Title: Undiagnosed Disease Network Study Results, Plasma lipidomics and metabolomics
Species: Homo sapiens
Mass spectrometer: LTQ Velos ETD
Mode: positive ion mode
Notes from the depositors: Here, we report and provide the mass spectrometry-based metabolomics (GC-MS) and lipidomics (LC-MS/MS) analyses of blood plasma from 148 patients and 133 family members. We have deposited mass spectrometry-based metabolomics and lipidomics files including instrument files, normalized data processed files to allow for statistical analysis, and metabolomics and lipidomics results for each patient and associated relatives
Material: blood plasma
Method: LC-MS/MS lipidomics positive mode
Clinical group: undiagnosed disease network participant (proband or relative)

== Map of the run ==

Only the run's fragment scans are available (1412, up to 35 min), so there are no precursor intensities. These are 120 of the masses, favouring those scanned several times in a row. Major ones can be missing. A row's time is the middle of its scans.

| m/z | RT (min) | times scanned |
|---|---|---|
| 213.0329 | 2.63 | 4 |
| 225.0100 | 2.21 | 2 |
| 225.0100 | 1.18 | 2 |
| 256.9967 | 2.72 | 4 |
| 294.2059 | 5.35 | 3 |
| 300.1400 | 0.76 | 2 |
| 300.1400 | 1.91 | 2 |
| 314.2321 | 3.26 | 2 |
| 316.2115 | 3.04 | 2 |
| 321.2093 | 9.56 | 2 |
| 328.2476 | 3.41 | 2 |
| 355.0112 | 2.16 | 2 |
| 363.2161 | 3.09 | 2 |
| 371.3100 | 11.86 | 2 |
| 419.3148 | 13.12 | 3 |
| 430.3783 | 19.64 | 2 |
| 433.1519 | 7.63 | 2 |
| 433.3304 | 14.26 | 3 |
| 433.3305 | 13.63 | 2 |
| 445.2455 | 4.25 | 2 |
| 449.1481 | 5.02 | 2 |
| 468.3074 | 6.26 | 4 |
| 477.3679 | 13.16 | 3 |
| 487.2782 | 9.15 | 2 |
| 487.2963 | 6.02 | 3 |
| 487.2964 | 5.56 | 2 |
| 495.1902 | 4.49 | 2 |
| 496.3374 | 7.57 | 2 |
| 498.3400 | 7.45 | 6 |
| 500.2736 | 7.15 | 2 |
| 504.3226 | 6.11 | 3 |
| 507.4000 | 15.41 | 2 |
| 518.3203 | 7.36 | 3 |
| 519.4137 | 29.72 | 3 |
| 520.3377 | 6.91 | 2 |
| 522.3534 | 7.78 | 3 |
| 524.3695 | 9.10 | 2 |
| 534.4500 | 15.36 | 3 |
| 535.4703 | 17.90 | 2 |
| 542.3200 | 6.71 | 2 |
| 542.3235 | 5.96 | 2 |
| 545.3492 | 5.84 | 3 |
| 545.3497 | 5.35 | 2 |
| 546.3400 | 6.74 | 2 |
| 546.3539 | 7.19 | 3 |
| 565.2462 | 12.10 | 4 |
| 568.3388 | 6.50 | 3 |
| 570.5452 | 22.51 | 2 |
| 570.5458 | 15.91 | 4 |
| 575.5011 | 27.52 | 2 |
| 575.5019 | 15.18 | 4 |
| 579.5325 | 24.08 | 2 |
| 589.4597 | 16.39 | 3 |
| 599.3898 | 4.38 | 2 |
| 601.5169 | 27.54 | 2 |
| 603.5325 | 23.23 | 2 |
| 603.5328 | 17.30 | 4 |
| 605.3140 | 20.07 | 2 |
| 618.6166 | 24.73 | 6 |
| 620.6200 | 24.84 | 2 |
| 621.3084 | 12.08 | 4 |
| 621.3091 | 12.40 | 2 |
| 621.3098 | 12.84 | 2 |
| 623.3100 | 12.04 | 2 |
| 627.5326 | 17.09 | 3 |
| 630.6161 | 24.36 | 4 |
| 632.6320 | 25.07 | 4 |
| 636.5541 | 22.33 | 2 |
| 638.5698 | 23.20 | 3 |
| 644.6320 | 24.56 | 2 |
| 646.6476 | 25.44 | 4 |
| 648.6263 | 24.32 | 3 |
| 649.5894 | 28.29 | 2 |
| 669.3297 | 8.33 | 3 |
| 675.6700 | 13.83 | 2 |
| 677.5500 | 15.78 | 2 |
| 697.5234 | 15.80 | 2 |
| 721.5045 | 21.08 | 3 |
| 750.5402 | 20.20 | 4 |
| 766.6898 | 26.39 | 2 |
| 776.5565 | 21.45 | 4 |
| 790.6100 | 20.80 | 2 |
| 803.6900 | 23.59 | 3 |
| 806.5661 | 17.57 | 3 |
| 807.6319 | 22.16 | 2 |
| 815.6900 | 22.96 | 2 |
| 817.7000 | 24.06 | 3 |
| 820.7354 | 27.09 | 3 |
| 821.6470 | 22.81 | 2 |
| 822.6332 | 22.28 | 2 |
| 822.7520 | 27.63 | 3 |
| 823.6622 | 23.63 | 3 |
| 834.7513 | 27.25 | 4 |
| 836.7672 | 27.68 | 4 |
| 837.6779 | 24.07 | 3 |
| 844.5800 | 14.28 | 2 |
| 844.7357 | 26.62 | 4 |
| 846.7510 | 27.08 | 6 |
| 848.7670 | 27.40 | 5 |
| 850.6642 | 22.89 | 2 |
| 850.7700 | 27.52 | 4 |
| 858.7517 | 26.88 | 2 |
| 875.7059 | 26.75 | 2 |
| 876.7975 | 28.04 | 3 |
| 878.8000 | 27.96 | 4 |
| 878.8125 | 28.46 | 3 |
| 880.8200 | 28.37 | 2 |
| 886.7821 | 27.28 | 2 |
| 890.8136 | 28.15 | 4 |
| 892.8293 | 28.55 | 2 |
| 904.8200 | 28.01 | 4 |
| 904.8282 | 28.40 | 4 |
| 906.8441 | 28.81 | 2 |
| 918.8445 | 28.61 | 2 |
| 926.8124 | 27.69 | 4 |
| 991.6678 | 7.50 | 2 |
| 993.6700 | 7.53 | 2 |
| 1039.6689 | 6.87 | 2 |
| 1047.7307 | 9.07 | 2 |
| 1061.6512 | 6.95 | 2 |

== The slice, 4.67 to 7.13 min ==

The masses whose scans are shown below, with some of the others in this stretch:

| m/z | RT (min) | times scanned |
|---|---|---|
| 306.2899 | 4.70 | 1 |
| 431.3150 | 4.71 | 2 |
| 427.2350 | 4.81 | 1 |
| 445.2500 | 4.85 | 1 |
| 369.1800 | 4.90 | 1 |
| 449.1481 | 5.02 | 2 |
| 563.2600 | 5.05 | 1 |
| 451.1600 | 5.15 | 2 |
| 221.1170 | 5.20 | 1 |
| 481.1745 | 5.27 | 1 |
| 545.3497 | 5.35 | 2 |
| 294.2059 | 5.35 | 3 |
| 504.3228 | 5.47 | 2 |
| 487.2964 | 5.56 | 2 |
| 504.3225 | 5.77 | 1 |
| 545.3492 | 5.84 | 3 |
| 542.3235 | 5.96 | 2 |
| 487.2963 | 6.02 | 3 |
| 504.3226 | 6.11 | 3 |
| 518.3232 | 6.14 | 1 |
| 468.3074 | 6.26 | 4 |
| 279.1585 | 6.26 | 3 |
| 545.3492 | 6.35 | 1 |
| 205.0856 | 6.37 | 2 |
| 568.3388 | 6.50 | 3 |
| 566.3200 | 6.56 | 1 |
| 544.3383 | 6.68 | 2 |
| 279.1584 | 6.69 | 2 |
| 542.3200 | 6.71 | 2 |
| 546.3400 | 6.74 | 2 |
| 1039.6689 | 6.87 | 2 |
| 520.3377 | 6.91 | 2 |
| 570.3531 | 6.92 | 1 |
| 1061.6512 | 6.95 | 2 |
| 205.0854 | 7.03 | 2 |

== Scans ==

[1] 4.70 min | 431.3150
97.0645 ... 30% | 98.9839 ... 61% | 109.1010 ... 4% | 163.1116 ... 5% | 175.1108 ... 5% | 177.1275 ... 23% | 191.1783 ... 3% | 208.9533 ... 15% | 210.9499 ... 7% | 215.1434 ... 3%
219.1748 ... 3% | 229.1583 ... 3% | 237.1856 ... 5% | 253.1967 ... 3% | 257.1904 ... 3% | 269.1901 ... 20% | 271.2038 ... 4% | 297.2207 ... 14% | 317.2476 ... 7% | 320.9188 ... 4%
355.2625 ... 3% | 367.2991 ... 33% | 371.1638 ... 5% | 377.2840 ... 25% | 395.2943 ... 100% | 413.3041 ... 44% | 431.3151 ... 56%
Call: Likely CC(CCCC(C)C1CCC2C3C(O)CC4=CC(=O)CCC4(C)C3CCC12C)C(=O)O (C27H42O4, [M+H]+). Confidence 0.85.
Annotated peaks:
m/z 97.0645 C6H9O+
m/z 163.1116 C11H15O+
m/z 175.1108 C12H15O+
m/z 177.1275 C12H17O+
m/z 237.1856 C15H25O2+ (loss of C12H18O2)
m/z 269.1901 C19H25O+ (loss of C8H18O3)
m/z 271.2038 C19H27O+ (loss of C8H16O3)
m/z 297.2207 C21H29O+ (loss of C6H14O3)
m/z 317.2476 C21H33O2+ (loss of C6H10O2)
m/z 367.2991 C26H39O+ (loss of CH2O2 + H2O)
m/z 377.2840 C27H37O+ (loss of 3 H2O)
m/z 395.2943 C27H39O2+ (loss of 2 H2O)
m/z 413.3041 C27H41O3+ (loss of H2O)
m/z 431.3151 C27H43O4+ (precursor)
Possible structures for C27H42O4 [M+H]+ (probability):
CC(CCCC(C)C1CCC2C3C(O)CC4=CC(=O)CCC4(C)C3CCC12C)C(=O)O, p=85%
CC(CCCC(C)C1C(O)CC2C3CC=C4CC(=O)CCC4(C)C3CCC21C)C(=O)O, p=3%
none of these, p=12%

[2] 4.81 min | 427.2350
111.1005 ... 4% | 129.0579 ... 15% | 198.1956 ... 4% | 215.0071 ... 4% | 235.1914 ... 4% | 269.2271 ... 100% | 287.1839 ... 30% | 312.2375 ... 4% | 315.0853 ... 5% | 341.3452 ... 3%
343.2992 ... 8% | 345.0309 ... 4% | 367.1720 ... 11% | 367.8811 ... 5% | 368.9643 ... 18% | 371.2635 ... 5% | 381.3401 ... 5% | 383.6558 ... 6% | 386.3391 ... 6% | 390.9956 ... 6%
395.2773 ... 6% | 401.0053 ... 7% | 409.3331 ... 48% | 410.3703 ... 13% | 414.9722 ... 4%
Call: Best ion formula, uncertain: C21H36N2O5P+.

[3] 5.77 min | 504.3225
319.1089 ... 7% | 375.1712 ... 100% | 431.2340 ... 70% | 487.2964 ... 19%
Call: Best ion formula, uncertain: C29H47NO4P+. Confidence 0.59.
Annotated peaks:
m/z 319.1089 C17H20O4P+ (loss of C12H27N)
m/z 375.1712 C21H28O4P+ (loss of C8H19N)
m/z 431.2340 C25H36O4P+ (loss of C4H11N)
m/z 487.2964 C29H44O4P+ (loss of NH3)
Possible structures for C29H43O4P [M+NH4]+ (probability):
CC(C)(C)c1cc2c(c(C(C)(C)C)c1)OP(=O)(O)Oc1c(cc(C(C)(C)C)cc1C(C)(C)C)C2, p=47%
none of these, p=53%

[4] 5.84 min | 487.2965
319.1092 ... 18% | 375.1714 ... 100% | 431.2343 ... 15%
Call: Tentatively CC(C)(C)c1cc2c(c(C(C)(C)C)c1)OP(=O)(O)Oc1c(cc(C(C)(C)C)cc1C(C)(C)C)C2 (C29H43O4P, [M+H]+). Confidence 0.53. Class: Organic phosphoric acids and derivatives.
Annotated peaks:
m/z 319.1092 C17H20O4P+ (loss of C12H24)
m/z 375.1714 C21H28O4P+ (loss of C8H16)
m/z 431.2343 C25H36O4P+ (loss of C4H8)
Possible structures for C29H43O4P [M+H]+ (probability):
CC(C)(C)c1cc2c(c(C(C)(C)C)c1)OP(=O)(O)Oc1c(cc(C(C)(C)C)cc1C(C)(C)C)C2, p=53%
CC(C)(C)c1ccc2c(C(C)(C)C)c1Cc1c(C(C)(C)C)ccc(c1C(C)(C)C)OP(=O)(O)O2, p=4%
COP1(=O)Oc2c(cc(C(C)(C)C)cc2C(C)(C)C)-c2cc(C(C)(C)C)cc(C(C)(C)C)c2O1, p=4%
CC(C)(C)c1cc2c(c(C(C)(C)C)c1)Cc1c(cc(C(C)(C)C)cc1C(C)(C)C)OP(=O)(O)O2, p=4%
none of these, p=35%

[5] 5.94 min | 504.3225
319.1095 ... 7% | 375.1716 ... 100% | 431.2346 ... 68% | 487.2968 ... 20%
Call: Best ion formula, uncertain: C29H47NO4P+. Confidence 0.59.
Annotated peaks:
m/z 319.1095 C17H20O4P+ (loss of C12H27N)
m/z 375.1716 C21H28O4P+ (loss of C8H19N)
m/z 431.2346 C25H36O4P+ (loss of C4H11N)
m/z 487.2968 C29H44O4P+ (loss of NH3)
Possible structures for C29H43O4P [M+NH4]+ (probability):
CC(C)(C)c1cc2c(c(C(C)(C)C)c1)OP(=O)(O)Oc1c(cc(C(C)(C)C)cc1C(C)(C)C)C2, p=47%
none of these, p=53%

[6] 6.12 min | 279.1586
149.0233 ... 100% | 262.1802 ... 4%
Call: [M+H]+ of C16H22O4; a weak lead is Dibutyl phthalate, CCCCOC(=O)c1ccccc1C(=O)OCCCC or something close to it. Confidence 0.52. Class: Benzene and substituted derivatives.
Annotated peaks:
m/z 149.0233 C8H5O3+ (loss of C8H18O)

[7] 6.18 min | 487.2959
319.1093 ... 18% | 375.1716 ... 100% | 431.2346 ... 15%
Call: Tentatively CC(C)(C)c1cc2c(c(C(C)(C)C)c1)OP(=O)(O)Oc1c(cc(C(C)(C)C)cc1C(C)(C)C)C2 (C29H43O4P, [M+H]+). Confidence 0.54. Class: Organic phosphoric acids and derivatives.
Annotated peaks:
m/z 319.1093 C17H20O4P+ (loss of C12H24)
m/z 375.1716 C21H28O4P+ (loss of C8H16)
m/z 431.2346 C25H36O4P+ (loss of C4H8)
Possible structures for C29H43O4P [M+H]+ (probability):
CC(C)(C)c1cc2c(c(C(C)(C)C)c1)OP(=O)(O)Oc1c(cc(C(C)(C)C)cc1C(C)(C)C)C2, p=54%
CC(C)(C)c1ccc2c(C(C)(C)C)c1Cc1c(C(C)(C)C)ccc(c1C(C)(C)C)OP(=O)(O)O2, p=4%
COP1(=O)Oc2c(cc(C(C)(C)C)cc2C(C)(C)C)-c2cc(C(C)(C)C)cc(C(C)(C)C)c2O1, p=4%
CC(C)(C)c1cc2c(c(C(C)(C)C)c1)Cc1c(cc(C(C)(C)C)cc1C(C)(C)C)OP(=O)(O)O2, p=4%
none of these, p=34%

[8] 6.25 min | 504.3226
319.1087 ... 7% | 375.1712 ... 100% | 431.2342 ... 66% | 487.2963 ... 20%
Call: Best ion formula, uncertain: C29H47NO4P+. Confidence 0.59.
Annotated peaks:
m/z 319.1087 C17H20O4P+ (loss of C12H27N)
m/z 375.1712 C21H28O4P+ (loss of C8H19N)
m/z 431.2342 C25H36O4P+ (loss of C4H11N)
m/z 487.2963 C29H44O4P+ (loss of NH3)
Possible structures for C29H43O4P [M+NH4]+ (probability):
CC(C)(C)c1cc2c(c(C(C)(C)C)c1)OP(=O)(O)Oc1c(cc(C(C)(C)C)cc1C(C)(C)C)C2, p=47%
none of these, p=53%

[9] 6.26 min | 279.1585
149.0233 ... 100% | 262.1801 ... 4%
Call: [M+H]+ of C16H22O4; a weak lead is Dibutyl phthalate, CCCCOC(=O)c1ccccc1C(=O)OCCCC or something close to it. Confidence 0.52.
Annotated peaks:
m/z 149.0233 C8H5O3+ (loss of C8H18O)

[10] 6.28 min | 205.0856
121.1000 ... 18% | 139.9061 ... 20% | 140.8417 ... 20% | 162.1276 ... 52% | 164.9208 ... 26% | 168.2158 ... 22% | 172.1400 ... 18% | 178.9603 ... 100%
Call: Best ion formula, uncertain: C12H13O3+. This scan alone may not settle the call.

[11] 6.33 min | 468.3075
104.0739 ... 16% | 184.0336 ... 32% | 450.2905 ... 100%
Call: Ion formula C22H47NO7P+; adduct and structure open. This scan alone may not settle the call.

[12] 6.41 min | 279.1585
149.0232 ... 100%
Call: [M+H]+ of C16H22O4; a weak lead is Dibutyl phthalate, CCCCOC(=O)c1ccccc1C(=O)OCCCC or something close to it. Confidence 0.52.
Annotated peaks:
m/z 149.0232 C8H5O3+ (loss of C8H18O)

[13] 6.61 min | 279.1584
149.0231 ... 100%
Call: [M+H]+ of C16H22O4; a weak lead is Dibutyl phthalate, CCCCOC(=O)c1ccccc1C(=O)OCCCC or something close to it. Confidence 0.52.
Annotated peaks:
m/z 149.0231 C8H5O3+ (loss of C8H18O)

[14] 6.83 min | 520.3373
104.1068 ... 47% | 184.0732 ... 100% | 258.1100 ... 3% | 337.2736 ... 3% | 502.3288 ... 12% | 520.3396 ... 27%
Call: Level 3: LPC 18:2 | C26H50NO7P | [M+H]+.
Annotated peaks:
m/z 104.1068 C5H14NO+
m/z 184.0732 C5H15NO4P+
m/z 502.3288 C26H49NO6P+ (loss of H2O)
m/z 520.3396 C26H51NO7P+ (precursor)

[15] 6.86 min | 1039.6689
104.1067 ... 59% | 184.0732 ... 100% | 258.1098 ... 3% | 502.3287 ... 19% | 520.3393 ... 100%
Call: Comes out with scan 14, and together they fit one molecule, C26H50NO7P, as [M+H]+ there and [2M+H]+ here. So this ion is probably C52H101N2O14P2+.
Annotated peaks:
m/z 104.1067 C5H14NO+
m/z 184.0732 C5H15NO4P+

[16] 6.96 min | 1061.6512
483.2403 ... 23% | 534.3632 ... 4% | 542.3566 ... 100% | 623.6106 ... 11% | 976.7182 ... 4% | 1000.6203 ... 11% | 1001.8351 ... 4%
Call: Appears at about the same time as scan 14, and the two masses fit one molecule, C26H50NO7P, as [M+H]+ there and [2M+Na]+ here. So this ion is probably C52H100N2NaO14P2+.

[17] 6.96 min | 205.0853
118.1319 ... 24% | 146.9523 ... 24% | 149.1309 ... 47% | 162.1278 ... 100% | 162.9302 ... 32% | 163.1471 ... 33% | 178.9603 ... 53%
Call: Best ion formula, uncertain: C12H13O3+. This scan alone may not settle the call.

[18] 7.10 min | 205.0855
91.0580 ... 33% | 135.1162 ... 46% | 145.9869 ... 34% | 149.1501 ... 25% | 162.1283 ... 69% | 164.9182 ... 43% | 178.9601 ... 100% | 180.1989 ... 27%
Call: Best ion formula, uncertain: C12H13O3+. This scan alone may not settle the call.

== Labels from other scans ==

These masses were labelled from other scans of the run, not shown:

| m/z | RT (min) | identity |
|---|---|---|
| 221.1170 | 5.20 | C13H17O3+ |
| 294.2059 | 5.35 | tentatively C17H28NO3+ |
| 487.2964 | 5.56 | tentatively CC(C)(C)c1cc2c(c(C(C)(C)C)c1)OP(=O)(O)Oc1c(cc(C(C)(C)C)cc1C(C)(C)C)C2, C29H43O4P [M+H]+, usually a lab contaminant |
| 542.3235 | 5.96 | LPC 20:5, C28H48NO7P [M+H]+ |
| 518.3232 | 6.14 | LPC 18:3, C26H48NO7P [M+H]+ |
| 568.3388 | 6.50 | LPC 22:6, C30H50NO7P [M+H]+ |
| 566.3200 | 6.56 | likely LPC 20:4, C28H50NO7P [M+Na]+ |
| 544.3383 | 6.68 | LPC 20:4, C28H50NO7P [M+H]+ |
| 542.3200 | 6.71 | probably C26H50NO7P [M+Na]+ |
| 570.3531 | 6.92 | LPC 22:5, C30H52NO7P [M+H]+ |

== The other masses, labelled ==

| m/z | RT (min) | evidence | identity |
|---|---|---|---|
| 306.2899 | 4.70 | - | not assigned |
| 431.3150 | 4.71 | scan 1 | likely CC(CCCC(C)C1CCC2C3C(O)CC4=CC(=O)CCC4(C)C3CCC12C)C(=O)O, C27H42O4 [M+H]+ |
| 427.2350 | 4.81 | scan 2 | tentatively C21H36N2O5P+ |
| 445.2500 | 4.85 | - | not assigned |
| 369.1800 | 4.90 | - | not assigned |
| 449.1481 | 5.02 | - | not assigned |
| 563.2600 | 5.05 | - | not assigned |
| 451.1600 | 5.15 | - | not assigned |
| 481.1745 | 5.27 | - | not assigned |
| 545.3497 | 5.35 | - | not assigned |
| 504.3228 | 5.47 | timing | probably [M+NH4]+ of the molecule that gives 487.2964 (C29H43O4P), usually a lab contaminant |
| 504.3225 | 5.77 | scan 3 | tentatively C29H47NO4P+ |
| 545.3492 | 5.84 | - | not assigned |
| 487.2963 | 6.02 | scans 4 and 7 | tentatively CC(C)(C)c1cc2c(c(C(C)(C)C)c1)OP(=O)(O)Oc1c(cc(C(C)(C)C)cc1C(C)(C)C)C2, C29H43O4P [M+H]+, usually a lab contaminant |
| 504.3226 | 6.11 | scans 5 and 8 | tentatively C29H47NO4P+ |
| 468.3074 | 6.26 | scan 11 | probably C22H47NO7P+ |
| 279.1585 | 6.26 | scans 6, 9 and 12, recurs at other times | tentatively Dibutyl phthalate or an isomer, C16H22O4 [M+H]+, usually a lab contaminant (perhaps background, or a peak's tail) |
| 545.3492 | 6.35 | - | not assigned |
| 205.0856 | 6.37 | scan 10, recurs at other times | tentatively C12H13O3+ (perhaps background, or a peak's tail) |
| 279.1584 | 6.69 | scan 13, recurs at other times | tentatively Dibutyl phthalate or an isomer, C16H22O4 [M+H]+, usually a lab contaminant (perhaps background, or a peak's tail) |
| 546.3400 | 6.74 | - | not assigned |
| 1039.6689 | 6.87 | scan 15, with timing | probably [2M+H]+ of the molecule that gives 520.3377 (LPC 18:2) |
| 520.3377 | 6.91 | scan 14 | LPC 18:2, C26H50NO7P [M+H]+ |
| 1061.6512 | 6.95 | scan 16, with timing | probably [2M+Na]+ of the molecule that gives 520.3377 (LPC 18:2) |
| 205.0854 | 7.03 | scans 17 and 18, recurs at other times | tentatively C12H13O3+ (perhaps background, or a peak's tail) |

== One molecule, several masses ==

- At 5.56 min, 2 masses probably come from one molecule, tentatively CC(C)(C)c1cc2c(c(C(C)(C)C)c1)OP(=O)(O)Oc1c(cc(C(C)(C)C)cc1C(C)(C)C)C2 (C29H43O4P), usually a lab contaminant: 487.2964 [M+H]+ and 504.3228 [M+NH4]+.
- At 6.91 min, 3 masses probably come from one molecule, LPC 18:2 (C26H50NO7P): 520.3377 [M+H]+, 1039.6689 [2M+H]+ and 1061.6512 [2M+Na]+.